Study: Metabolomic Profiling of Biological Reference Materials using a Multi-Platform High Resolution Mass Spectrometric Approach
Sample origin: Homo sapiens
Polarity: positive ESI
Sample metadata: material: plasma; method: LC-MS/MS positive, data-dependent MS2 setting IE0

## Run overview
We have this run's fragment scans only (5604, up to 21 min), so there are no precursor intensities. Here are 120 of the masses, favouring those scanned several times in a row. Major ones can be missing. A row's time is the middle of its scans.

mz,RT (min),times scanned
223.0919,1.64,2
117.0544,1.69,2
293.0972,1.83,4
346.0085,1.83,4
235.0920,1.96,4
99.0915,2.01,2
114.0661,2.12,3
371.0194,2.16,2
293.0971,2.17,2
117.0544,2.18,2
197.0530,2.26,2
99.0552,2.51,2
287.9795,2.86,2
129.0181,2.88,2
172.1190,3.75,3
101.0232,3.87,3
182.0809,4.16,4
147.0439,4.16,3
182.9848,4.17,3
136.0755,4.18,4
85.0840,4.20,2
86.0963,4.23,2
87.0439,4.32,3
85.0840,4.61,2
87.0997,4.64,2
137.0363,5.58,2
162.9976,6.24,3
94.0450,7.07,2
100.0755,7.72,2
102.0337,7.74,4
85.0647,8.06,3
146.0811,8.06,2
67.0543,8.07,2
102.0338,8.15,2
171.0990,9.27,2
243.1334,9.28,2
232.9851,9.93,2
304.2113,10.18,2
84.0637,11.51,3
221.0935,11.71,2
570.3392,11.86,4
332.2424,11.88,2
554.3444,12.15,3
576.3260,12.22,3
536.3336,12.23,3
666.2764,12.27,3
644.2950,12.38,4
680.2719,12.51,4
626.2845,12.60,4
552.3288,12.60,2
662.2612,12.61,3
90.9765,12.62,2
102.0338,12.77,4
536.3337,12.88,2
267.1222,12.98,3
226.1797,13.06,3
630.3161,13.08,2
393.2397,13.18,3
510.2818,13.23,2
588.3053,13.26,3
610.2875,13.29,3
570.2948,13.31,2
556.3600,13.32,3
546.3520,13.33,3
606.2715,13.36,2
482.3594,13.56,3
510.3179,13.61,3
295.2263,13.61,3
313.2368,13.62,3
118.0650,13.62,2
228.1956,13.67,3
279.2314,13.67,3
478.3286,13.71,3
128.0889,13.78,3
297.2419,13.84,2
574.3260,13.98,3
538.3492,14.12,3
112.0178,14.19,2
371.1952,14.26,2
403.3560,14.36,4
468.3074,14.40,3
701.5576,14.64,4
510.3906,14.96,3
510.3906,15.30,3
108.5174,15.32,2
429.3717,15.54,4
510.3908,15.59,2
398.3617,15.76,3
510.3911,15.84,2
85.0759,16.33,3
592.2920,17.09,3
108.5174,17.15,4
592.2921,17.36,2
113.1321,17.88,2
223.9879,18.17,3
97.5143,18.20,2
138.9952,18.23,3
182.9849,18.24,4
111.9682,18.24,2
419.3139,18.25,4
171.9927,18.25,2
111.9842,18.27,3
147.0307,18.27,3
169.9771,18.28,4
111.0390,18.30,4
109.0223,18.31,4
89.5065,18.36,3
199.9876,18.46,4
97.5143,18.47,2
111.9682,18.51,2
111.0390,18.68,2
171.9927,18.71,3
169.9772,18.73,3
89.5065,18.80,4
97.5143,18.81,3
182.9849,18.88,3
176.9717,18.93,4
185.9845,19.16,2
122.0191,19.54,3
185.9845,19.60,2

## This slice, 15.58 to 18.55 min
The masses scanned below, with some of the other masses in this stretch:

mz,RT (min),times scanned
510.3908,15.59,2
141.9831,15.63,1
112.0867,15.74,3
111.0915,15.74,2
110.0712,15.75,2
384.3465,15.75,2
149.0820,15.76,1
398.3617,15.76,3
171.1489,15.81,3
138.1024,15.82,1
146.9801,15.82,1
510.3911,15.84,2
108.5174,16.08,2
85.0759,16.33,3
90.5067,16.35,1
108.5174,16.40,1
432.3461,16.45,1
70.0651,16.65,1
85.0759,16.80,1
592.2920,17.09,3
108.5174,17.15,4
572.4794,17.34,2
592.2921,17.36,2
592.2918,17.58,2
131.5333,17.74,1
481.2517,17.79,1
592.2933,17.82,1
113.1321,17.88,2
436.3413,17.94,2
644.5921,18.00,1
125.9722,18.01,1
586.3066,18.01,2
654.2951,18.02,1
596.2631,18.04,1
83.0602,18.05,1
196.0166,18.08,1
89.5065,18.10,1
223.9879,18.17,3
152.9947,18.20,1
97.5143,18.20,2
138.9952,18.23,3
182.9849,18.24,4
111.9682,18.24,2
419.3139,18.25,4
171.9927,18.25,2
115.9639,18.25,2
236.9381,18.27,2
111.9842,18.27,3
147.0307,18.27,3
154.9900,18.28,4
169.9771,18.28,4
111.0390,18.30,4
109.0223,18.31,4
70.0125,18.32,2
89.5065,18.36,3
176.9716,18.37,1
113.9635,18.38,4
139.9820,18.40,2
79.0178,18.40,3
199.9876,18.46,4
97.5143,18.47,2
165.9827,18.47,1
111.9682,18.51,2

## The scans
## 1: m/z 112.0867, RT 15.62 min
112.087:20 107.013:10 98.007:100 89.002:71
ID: C5H10N3+; most likely C5H9N3 as [M+H]+. No structure assigned. Much of the strong signal is not assigned to this ion.

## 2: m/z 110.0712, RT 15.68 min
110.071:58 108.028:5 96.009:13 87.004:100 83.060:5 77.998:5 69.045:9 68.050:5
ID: C5H8N3+; most likely C5H7N3 as [M+H]+. No structure assigned. Much of the strong signal is not assigned to this ion.

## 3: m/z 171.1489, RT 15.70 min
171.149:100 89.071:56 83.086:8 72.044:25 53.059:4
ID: C9H19N2O+; most likely C9H18N2O as [M+H]+. No structure assigned. Confidence 0.90.
Ranked candidates for C9H18N2O [M+H]+: 28% 3-Cyclohexyl-1,1-dimethylurea, CN(C)C(=O)NC1CCCCC1; 72% none of these
Assigned peaks: 72.044 C3H6NO+; 83.086 C6H11+; 89.071 C3H9N2O+; 171.149 C9H19N2O+ precursor

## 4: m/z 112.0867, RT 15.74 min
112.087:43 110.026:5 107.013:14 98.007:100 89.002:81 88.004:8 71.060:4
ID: C5H10N3+; most likely C5H9N3 as [M+H]+. No structure assigned. Much of the strong signal is not assigned to this ion.

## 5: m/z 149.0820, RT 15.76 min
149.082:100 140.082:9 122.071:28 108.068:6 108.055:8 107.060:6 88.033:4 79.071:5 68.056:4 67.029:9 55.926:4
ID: C7H9N4+; most likely C7H8N4 as [M+H]+. No structure assigned. Confidence 0.88.
Assigned peaks: 67.029 C3H3N2+; 107.060 C6H7N2+; 108.055 C5H6N3+; 108.068 C6H8N2+•; 122.071 C6H8N3+; 149.082 C7H9N4+ precursor

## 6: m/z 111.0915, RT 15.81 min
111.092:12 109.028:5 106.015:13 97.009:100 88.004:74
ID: Ion formula probably C6H11N2+. Possibly formed in the source. Much of the strong signal is not assigned to this ion.

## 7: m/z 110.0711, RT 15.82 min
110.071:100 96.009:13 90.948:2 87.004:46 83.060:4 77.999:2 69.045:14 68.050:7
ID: Ion formula probably C5H8N3+.

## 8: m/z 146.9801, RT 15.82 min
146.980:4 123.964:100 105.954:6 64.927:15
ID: Reads as magnesium adduct ion (MgC2H4N2O2Cl+). Confidence 0.69.

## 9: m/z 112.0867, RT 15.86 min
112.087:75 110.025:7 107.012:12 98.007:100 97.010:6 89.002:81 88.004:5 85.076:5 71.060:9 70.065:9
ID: C5H10N3+; most likely C5H9N3 as [M+H]+. No structure assigned. Much of the strong signal is not assigned to this ion.

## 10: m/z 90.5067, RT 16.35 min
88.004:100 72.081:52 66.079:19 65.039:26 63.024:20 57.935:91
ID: No annotation.

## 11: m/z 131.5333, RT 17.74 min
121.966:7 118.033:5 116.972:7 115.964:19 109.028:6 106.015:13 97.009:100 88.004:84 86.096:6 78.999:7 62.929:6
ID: No confident match or formula.

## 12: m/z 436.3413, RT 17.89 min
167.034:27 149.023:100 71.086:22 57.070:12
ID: C26H46NO4+; most likely C26H42O4 as [M+NH4]+. No structure assigned. Confidence 0.93. Class: Benzene and substituted derivatives.
Ranked candidates for C26H42O4 [M+NH4]+: 11% Dinonyl phthalate, CCCCCCCCCOC(=O)c1ccccc1C(=O)OCCCCCCCCC; 5% Octyl decyl phthalate, CCCCCCCCCCOC(=O)c1ccccc1C(=O)OCCCCCCCC; 4% 1-O-heptyl 2-O-undecyl benzene-1,2-dicarboxylate, CCCCCCCCCCCOC(=O)c1ccccc1C(=O)OCCCCCCC; 3% bis(2-ethylheptyl) benzene-1,2-dicarboxylate, CCCCCC(CC)COC(=O)c1ccccc1C(=O)OCC(CC)CCCCC; 77% none of these
Assigned peaks: 57.070 C4H9+; 71.086 C5H11+; 149.023 C8H5O3+; 167.034 C8H7O4+

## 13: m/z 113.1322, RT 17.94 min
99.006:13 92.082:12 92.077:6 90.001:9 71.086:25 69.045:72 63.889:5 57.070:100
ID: Ion formula probably C8H17+. This spectrum alone may not be enough to confirm it. Confidence 0.82.
Assigned peaks: 57.070 C4H9+; 71.086 C5H11+

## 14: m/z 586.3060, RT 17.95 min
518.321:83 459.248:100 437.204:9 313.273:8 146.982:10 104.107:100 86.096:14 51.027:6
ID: Fragments with one fitting formula: 104.107 C5H14NO+, 86.096 C5H12N+. Often a marker: 104.107 (choline); isomers are possible.

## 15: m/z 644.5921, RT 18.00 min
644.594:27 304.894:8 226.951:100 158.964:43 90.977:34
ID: Likely inorganic or metal-containing ion. Confidence 0.65.

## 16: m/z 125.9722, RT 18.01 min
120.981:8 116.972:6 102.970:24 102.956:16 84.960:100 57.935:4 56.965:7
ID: Likely inorganic or metal-containing ion. Confidence 0.80.

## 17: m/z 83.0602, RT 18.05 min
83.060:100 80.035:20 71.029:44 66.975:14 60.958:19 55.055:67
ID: C4H7N2+; most likely C4H6N2 as [M+H]+. No structure assigned.

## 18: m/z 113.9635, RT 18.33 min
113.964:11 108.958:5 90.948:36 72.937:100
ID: Reads as iron adduct ion (FeC2H4NO+). Confidence 0.97.

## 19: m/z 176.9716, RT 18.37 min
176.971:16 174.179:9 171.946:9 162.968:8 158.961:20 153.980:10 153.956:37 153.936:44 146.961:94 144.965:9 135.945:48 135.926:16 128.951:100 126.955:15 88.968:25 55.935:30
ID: Likely inorganic or metal-containing ion. Confidence 0.80.

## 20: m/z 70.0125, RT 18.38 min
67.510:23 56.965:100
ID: Likely inorganic or metal-containing ion. This scan alone may not settle the call. Confidence 0.78.

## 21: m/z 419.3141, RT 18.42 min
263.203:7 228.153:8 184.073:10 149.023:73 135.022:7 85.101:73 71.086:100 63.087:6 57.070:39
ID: C26H43O4+; most likely C26H42O4 as [M+H]+. No structure assigned. Confidence 0.96. Class: Benzene and substituted derivatives.
Assigned peaks: 57.070 C4H9+; 71.086 C5H11+; 85.101 C6H13+; 149.023 C8H5O3+

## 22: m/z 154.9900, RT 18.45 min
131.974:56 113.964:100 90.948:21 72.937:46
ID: Likely inorganic or metal-containing ion. Confidence 0.80.

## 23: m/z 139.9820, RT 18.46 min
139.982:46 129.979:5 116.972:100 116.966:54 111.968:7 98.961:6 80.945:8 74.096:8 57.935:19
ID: Likely inorganic or metal-containing ion. Confidence 0.80.

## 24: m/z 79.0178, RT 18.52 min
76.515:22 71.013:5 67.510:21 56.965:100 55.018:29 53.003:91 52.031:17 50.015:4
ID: Ion formula C5H3O+; adduct and structure open. Possibly formed in the source.

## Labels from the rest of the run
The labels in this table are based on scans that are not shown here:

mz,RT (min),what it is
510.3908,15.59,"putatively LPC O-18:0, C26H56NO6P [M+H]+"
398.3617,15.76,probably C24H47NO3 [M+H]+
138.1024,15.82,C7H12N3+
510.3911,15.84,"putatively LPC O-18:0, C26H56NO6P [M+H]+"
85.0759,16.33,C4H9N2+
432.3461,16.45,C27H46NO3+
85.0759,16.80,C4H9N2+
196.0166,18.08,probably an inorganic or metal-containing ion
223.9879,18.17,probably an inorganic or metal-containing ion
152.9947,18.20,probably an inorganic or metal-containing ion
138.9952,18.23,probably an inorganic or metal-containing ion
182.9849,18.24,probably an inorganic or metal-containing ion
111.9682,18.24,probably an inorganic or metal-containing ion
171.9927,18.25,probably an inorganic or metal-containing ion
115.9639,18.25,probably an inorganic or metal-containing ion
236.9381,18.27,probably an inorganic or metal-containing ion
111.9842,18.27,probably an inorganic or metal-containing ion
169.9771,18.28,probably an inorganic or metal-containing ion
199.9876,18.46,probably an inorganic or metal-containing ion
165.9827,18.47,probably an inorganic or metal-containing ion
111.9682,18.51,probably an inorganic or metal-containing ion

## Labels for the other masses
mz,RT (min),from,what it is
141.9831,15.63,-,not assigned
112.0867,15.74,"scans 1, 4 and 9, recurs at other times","probably C5H9N3 [M+H]+ (the spectrum may be mixed) (perhaps background, or a peak's tail)"
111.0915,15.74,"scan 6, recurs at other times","tentatively C6H11N2+ (the spectrum may be mixed) (perhaps background, or a peak's tail)"
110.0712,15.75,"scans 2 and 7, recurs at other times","probably C5H7N3 [M+H]+ (the spectrum may be mixed) (perhaps background, or a peak's tail)"
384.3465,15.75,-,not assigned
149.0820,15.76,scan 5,probably C7H8N4 [M+H]+
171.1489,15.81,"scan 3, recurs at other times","probably C9H18N2O [M+H]+ (perhaps background, or a peak's tail)"
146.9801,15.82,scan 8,probably a magnesium adduct ion
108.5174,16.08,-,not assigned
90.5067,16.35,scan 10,not assigned
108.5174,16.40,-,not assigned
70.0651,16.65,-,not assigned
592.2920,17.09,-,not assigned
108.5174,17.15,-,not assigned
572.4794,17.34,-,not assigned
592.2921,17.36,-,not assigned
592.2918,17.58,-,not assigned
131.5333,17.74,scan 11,not assigned
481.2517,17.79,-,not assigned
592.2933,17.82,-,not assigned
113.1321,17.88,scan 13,tentatively C8H17+
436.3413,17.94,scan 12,probably C26H42O4 [M+NH4]+
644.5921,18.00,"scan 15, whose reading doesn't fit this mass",not assigned
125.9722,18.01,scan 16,probably an inorganic or metal-containing ion
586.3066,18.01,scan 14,not assigned
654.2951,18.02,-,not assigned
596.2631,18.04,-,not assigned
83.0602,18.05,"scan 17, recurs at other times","probably C4H6N2 [M+H]+ (perhaps background, or a peak's tail)"
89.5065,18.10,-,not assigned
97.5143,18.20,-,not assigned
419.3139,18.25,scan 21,probably C26H42O4 [M+H]+
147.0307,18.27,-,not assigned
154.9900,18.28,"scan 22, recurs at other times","probably an inorganic or metal-containing ion (perhaps background, or a peak's tail)"
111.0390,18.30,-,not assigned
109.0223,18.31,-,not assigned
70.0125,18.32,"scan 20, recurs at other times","probably an inorganic or metal-containing ion (perhaps background, or a peak's tail)"
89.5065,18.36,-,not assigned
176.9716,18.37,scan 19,probably an inorganic or metal-containing ion
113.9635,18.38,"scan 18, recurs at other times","probably an iron adduct ion (perhaps background, or a peak's tail)"
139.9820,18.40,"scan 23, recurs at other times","probably an inorganic or metal-containing ion (perhaps background, or a peak's tail)"
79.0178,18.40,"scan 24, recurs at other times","probably C5H3O+ (perhaps background, or a peak's tail)"
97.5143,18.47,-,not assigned